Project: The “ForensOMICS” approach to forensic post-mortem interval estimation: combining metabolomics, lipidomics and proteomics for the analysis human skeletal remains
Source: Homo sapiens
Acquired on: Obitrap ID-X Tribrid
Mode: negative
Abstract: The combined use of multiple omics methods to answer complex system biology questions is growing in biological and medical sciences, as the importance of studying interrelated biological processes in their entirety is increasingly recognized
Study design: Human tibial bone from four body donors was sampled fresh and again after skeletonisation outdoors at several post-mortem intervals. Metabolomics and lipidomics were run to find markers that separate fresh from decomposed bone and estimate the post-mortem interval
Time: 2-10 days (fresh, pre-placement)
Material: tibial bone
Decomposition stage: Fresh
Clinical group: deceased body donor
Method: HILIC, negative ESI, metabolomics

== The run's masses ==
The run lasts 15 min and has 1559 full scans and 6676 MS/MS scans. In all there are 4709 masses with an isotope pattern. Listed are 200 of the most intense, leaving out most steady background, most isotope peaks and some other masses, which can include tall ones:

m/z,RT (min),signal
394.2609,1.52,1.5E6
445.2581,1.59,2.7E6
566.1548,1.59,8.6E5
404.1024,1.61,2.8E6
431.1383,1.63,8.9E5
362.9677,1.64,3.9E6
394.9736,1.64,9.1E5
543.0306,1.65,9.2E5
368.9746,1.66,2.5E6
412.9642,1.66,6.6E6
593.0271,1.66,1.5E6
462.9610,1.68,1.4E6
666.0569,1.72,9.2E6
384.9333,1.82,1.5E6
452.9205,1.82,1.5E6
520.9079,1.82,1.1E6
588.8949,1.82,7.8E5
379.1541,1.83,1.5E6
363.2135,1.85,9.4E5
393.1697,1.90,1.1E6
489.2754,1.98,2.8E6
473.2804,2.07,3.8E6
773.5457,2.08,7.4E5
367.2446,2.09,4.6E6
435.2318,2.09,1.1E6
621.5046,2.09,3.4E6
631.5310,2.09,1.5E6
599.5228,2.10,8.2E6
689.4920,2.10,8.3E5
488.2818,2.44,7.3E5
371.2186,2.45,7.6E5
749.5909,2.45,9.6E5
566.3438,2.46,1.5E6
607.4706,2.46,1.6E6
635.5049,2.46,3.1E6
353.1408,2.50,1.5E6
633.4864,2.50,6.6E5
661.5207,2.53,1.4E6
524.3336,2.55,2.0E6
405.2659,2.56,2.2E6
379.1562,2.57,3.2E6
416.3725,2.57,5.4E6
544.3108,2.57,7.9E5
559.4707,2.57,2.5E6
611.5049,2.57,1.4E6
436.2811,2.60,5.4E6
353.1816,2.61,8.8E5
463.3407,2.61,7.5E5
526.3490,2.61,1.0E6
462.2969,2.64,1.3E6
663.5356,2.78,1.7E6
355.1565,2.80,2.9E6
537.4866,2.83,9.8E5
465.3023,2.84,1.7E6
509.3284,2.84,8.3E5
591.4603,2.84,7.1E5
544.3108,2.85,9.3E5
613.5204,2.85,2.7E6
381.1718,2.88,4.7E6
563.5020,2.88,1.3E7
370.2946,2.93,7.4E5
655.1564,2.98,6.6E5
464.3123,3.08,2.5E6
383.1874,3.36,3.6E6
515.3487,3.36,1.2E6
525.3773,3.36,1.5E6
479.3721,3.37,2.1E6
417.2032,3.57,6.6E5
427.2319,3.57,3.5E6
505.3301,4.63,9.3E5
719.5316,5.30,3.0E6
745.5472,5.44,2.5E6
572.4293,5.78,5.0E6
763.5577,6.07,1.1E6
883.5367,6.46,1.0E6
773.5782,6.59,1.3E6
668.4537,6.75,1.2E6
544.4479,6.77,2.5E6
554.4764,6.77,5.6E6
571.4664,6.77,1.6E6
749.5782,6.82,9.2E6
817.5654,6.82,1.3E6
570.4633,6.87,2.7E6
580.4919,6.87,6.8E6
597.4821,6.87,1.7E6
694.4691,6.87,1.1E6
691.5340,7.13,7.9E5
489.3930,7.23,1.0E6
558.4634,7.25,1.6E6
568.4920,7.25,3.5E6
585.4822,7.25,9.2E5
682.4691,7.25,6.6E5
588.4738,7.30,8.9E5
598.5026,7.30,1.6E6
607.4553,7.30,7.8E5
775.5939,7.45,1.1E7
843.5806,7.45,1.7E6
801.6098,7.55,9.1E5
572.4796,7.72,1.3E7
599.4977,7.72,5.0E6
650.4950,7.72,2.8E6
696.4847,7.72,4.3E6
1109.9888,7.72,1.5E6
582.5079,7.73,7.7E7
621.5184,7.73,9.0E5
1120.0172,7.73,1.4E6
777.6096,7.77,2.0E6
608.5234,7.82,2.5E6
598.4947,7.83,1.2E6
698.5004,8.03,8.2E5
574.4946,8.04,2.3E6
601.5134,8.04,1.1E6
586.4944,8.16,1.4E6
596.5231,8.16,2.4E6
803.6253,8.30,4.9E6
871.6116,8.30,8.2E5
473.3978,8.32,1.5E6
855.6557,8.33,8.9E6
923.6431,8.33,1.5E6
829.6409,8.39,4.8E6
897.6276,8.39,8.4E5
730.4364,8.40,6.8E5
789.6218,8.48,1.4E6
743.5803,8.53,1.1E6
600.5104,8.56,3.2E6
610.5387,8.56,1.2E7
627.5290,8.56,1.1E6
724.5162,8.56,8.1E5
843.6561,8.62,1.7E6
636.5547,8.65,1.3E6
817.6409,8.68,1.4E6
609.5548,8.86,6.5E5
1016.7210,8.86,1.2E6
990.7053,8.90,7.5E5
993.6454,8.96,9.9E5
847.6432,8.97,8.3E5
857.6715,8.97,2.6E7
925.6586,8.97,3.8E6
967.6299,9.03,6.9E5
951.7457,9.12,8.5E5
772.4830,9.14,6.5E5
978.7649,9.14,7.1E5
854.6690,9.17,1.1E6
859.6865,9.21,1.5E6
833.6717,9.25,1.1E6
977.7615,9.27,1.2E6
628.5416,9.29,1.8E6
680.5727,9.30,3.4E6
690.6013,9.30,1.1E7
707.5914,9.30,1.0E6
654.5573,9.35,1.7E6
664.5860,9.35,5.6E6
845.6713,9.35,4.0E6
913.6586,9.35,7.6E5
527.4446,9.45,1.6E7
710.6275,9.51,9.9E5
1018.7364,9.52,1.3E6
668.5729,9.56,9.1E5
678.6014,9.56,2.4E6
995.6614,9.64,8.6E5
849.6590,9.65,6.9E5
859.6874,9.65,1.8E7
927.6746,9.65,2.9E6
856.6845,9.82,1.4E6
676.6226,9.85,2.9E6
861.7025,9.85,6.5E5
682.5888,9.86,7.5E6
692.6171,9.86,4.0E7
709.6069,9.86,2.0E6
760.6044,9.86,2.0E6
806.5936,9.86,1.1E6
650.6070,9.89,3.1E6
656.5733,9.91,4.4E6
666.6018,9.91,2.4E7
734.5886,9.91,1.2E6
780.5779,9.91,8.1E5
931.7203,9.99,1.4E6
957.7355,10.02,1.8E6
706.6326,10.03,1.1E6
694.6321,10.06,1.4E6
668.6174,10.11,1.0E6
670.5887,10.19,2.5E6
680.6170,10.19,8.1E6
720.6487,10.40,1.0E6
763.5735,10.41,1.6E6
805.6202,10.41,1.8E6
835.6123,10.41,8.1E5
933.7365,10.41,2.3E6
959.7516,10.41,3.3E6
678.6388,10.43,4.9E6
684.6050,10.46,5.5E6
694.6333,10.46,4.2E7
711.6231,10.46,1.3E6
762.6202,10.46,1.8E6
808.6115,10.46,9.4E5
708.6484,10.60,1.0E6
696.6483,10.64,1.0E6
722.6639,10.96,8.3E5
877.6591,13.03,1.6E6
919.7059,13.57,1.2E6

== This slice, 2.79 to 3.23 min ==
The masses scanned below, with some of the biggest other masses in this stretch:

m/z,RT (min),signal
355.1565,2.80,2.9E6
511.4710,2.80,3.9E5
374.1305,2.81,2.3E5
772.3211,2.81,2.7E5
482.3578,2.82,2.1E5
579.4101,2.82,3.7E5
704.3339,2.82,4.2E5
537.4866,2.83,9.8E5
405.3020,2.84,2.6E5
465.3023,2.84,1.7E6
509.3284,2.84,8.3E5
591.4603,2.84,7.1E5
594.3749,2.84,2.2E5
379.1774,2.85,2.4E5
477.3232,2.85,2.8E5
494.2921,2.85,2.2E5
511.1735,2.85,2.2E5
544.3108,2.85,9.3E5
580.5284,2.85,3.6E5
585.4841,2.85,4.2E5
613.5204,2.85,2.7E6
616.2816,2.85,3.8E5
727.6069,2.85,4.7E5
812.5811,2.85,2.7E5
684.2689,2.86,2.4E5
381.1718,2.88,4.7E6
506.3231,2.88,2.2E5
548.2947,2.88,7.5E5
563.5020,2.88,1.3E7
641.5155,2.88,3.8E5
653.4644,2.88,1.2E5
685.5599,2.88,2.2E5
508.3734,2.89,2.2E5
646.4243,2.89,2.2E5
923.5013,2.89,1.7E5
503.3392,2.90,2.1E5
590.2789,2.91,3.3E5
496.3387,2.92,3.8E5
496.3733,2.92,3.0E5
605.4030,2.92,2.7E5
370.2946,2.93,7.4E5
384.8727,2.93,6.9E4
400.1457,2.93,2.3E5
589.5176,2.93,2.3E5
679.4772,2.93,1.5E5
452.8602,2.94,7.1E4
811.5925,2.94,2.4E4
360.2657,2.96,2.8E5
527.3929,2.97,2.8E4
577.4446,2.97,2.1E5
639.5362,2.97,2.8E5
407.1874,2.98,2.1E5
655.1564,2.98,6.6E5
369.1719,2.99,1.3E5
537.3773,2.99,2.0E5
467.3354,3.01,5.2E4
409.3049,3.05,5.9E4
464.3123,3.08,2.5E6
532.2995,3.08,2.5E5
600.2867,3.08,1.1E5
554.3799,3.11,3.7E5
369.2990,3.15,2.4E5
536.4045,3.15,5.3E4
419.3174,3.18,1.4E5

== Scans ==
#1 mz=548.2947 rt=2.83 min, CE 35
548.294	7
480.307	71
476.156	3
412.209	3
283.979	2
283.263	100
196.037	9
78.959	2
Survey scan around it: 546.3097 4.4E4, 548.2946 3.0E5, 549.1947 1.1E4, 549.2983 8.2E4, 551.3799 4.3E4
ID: A weak lead: LPE 18:0, C23H48NO7P, [M-H+HCOONa]-. This ion alone may not settle the call.
Peak formulas, by exact mass:
283.263: C18H35O2-
548.294: C24H48NNaO9P- (precursor)

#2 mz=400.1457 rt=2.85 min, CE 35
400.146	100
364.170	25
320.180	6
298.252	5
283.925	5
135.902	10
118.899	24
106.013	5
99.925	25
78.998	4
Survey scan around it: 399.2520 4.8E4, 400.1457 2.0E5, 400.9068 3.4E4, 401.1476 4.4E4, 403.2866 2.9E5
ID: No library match. Formula: undetermined. Neutral losses: HCl to 364.170, HPO3 to 320.180.

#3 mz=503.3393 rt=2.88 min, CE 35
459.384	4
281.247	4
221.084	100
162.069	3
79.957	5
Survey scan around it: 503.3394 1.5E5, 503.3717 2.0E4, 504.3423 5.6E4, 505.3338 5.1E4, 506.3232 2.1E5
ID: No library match. Ranked ion formulas (unconfirmed): C27H51O6S- 0.09.

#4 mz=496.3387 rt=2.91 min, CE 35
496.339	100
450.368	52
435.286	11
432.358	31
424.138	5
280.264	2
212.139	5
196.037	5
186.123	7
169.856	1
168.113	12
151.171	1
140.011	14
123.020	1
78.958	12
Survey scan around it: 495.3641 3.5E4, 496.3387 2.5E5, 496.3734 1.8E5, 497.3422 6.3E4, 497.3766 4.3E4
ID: Likely formula C24H52NO7P ([M-H]-, ion C24H51NO7P-).

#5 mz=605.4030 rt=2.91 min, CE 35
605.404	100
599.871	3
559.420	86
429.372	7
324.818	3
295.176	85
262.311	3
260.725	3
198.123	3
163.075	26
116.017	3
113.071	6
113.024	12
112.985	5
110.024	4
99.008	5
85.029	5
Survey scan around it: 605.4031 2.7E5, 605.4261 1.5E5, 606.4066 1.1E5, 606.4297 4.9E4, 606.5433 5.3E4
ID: Likely formula C35H58O8 ([M-H]-, ion C35H57O8-). This scan alone may not settle the call.
Chance of each structure for C35H58O8 [M-H]-:
Cc1c(C)c2c(c(C)c1OC1OC(C(=O)O)C(O)C(O)C1O)CCC(C)(CCCC(C)CCCC(C)CCCC(C)C)O2 (in silico) 16%
something else 84%
Peak formulas, by exact mass:
85.029: C4H5O2-
99.008: C4H3O3-
113.024: C5H5O3-
163.075: C10H11O2-
295.176: C13H27O7-
429.372: C29H49O2-
605.404: C35H57O8- (precursor)

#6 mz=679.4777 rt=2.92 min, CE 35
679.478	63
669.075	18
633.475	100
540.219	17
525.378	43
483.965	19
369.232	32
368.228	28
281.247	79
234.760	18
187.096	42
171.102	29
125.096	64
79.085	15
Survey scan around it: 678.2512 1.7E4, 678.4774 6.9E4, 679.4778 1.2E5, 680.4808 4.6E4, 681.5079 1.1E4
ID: The ion is C39H67O9-. Class: Glycerolipids. This scan alone may not settle the call.
Peak formulas, by exact mass:
125.096: C8H13O-
171.102: C9H15O3-
187.096: C9H15O4-
281.247: C18H33O2-
525.378: C30H53O7-
633.475: C38H65O7-
679.478: C39H67O9- (precursor)

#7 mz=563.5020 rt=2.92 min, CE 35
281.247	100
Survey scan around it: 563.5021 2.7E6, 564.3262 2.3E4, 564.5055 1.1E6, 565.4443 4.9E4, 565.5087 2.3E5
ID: The ion is C36H67O4-. This scan alone may not settle the call.
Peak formulas, by exact mass:
281.247: C18H33O2-

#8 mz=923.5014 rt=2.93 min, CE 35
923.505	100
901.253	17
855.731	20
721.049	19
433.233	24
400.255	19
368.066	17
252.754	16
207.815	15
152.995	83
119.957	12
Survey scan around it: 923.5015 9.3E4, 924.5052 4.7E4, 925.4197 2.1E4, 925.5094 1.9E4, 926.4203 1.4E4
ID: Tentative composition C45H81O15P2-.
Peak formulas, by exact mass:
152.995: C3H6O5P-
923.505: C45H81O15P2- (precursor)

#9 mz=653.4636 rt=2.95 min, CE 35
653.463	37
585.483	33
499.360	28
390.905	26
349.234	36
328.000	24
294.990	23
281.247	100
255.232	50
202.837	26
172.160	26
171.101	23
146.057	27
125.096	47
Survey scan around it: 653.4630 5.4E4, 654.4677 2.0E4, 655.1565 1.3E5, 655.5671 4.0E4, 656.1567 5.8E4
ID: The ion is C37H65O9-. Class: Glycerolipids. This scan alone may not settle the call.
Peak formulas, by exact mass:
125.096: C8H13O-
171.101: C9H15O3-
255.232: C16H31O2-
281.247: C18H33O2-
349.234: C21H33O4-
499.360: C28H51O7-
653.463: C37H65O9- (precursor)

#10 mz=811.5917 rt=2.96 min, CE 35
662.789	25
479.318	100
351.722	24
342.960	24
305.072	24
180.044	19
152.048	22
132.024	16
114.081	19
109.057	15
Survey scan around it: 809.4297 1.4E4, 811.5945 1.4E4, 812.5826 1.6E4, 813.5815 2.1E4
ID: Tentative composition C46H83O11-. This scan alone may not settle the call. Much of the strong signal is not assigned to this ion.

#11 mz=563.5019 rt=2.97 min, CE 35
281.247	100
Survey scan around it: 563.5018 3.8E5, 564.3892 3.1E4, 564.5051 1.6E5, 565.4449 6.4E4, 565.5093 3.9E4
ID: Tentative composition C36H67O4-.
Peak formulas, by exact mass:
281.247: C18H33O2-

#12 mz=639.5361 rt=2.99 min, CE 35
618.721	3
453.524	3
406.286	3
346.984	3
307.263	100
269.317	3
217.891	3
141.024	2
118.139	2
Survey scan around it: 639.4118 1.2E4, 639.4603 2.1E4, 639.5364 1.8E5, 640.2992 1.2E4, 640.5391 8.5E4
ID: Tentative composition C42H71O4-.
Peak formulas, by exact mass:
307.263: C20H35O2-

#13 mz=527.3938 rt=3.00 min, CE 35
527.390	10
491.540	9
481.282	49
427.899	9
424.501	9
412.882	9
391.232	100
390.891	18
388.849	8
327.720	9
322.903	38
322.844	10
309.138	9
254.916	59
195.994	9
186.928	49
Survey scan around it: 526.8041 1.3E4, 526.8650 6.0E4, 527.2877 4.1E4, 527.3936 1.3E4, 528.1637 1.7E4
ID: The ion is C30H55O7-. This scan alone may not settle the call. Much of the strong signal is not assigned to this ion. The spectrum may be mixed.

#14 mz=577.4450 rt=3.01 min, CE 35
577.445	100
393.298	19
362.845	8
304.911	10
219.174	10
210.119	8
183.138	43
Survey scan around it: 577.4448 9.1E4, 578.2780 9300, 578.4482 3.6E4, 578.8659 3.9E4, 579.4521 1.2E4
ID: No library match. Formula: undetermined.

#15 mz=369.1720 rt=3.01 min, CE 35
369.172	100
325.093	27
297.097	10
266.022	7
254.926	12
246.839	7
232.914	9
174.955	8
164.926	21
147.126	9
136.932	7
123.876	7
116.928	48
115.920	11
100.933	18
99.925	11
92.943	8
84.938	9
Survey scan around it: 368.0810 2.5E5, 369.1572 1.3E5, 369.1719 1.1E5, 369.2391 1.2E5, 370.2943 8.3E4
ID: The ion is C22H25O5-. This scan alone may not settle the call. Much of the strong signal is not assigned to this ion. The spectrum may be mixed.

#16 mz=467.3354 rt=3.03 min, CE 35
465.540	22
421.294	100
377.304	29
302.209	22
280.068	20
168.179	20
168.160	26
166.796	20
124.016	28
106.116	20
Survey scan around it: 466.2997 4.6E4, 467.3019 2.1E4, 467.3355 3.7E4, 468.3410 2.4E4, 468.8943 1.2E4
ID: Tentative composition C23H49NO6P-. What was isolated is the M+1 isotope of that ion.

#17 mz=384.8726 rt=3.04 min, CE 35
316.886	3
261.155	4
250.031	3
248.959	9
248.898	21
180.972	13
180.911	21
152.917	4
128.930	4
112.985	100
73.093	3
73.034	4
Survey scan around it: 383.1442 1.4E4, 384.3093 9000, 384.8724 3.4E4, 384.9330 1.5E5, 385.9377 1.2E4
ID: Likely inorganic or metal-containing ion. The spectrum may be mixed.

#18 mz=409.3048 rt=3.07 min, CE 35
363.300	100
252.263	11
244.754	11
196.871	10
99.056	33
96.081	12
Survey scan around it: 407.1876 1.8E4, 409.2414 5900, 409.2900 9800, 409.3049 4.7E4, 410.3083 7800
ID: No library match. Ranked ion formulas (unconfirmed): C23H41N2O4- 0.56. Assuming C23H41N2O4-: fragments: 363.300 C22H39N2O2-, 99.056 C4H7N2O-, 96.081 C6H10N-. Neutral losses: CH2O2 to 363.300.

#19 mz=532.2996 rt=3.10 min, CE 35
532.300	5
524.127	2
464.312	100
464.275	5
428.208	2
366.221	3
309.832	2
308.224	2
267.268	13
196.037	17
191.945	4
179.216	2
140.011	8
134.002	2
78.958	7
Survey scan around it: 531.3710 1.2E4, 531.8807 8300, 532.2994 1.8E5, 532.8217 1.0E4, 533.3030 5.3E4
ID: A weak lead: LPE O-18:1, C23H48NO6P, [M-H+HCOONa]-. This ion alone may not settle the call.
Peak formulas, by exact mass:
78.958: O3P-
267.268: C18H35O-
532.300: C24H48NNaO8P- (precursor)

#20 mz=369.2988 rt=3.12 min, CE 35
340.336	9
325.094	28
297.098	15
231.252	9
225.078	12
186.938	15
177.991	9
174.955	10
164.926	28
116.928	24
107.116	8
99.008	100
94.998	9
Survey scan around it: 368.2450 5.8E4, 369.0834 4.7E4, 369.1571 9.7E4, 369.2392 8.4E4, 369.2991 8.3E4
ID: Likely formula C22H42O4 ([M-H]-, ion C22H41O4-). The spectrum may be mixed.

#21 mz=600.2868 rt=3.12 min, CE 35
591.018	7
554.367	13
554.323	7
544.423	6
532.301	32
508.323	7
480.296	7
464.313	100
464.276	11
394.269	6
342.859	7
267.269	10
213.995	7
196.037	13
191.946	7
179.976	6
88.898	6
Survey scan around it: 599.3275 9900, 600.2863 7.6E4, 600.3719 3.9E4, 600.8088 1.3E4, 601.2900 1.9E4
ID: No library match. Ranked ion formulas (unconfirmed): C29H48NO8P2- 0.30.

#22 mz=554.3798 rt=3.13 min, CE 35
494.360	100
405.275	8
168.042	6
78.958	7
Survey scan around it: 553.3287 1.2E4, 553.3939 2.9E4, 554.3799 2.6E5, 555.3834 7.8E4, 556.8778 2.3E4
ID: A weak lead: LPC O-18:0, C26H56NO6P, [M+HCOO]-.
Peak formulas, by exact mass:
78.958: O3P-
168.042: C4H11NO4P-
405.275: C21H42O5P-
494.360: C25H53NO6P-

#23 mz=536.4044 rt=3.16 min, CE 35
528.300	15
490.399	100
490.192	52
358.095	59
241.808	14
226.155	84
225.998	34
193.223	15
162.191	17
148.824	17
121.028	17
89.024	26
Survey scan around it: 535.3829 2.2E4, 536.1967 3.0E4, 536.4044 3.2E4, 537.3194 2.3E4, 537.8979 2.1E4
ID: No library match. Formula: undetermined. Neutral losses: CH2O2 to 490.399. The spectrum may be mixed.

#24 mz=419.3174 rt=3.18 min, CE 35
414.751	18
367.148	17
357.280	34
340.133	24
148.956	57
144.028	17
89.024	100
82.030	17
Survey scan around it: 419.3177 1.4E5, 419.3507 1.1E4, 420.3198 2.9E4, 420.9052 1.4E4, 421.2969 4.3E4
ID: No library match. Formula: undetermined.

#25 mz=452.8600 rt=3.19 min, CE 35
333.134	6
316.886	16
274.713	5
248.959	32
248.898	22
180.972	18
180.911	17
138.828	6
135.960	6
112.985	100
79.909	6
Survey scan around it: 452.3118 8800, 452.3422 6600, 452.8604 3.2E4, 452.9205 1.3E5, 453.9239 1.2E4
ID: Likely inorganic or metal-containing ion. The spectrum may be mixed.

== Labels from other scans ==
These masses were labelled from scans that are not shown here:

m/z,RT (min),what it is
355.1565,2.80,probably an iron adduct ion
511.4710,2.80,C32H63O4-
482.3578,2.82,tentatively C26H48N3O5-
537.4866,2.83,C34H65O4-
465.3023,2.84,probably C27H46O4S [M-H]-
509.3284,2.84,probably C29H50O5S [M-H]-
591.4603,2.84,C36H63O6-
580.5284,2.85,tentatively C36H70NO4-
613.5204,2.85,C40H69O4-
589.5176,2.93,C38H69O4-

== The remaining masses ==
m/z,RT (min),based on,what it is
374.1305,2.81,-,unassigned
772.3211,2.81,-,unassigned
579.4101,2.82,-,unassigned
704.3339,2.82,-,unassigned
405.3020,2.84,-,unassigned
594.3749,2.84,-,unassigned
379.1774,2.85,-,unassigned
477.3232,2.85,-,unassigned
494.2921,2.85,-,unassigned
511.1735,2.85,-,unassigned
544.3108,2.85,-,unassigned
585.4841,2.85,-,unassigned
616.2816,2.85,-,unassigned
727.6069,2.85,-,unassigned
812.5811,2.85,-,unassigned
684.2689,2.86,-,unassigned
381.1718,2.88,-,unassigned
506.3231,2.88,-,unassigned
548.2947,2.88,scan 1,"tentatively LPE 18:0, C23H48NO7P [M-H+HCOONa]-"
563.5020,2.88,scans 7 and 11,probably C36H67O4-
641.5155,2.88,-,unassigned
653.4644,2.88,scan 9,probably C37H65O9-
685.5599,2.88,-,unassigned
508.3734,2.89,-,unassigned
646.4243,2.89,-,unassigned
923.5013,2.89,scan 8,tentatively C45H81O15P2-
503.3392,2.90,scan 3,unassigned
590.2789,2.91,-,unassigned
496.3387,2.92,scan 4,probably C24H52NO7P [M-H]-
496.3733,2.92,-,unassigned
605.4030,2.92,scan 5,probably C35H58O8 [M-H]-
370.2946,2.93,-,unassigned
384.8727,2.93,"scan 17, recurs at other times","probably an inorganic or metal-containing ion (perhaps background, or a peak's tail)"
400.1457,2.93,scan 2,unassigned
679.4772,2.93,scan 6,probably C39H67O9-
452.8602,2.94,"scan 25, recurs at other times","probably an inorganic or metal-containing ion (perhaps background, or a peak's tail)"
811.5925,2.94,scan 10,tentatively C46H83O11- (the spectrum may be mixed)
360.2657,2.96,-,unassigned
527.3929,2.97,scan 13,probably C30H55O7- (the spectrum may be mixed)
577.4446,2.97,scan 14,unassigned
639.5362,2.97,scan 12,tentatively C42H71O4-
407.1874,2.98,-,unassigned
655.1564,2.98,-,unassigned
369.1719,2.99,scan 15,probably C22H25O5- (the spectrum may be mixed)
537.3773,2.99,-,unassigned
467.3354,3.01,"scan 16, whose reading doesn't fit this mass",unassigned
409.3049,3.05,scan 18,unassigned
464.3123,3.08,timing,probably [M-H]- of the molecule that gives 532.2995 (tentatively LPE O-18:1)
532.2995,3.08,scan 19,"tentatively LPE O-18:1, C23H48NO6P [M-H+HCOONa]-"
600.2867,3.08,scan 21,unassigned
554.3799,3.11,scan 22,"tentatively LPC O-18:0, C26H56NO6P [M+HCOO]-"
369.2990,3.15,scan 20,probably C22H42O4 [M-H]- (the spectrum may be mixed)
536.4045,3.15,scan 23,unassigned
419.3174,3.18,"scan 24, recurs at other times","unassigned (perhaps background, or a peak's tail)"

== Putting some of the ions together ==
- At 3.08 min, 2 masses probably come from one molecule, tentatively LPE O-18:1 (C23H48NO6P): 532.2995 [M-H+HCOONa]- and 464.3123 [M-H]-.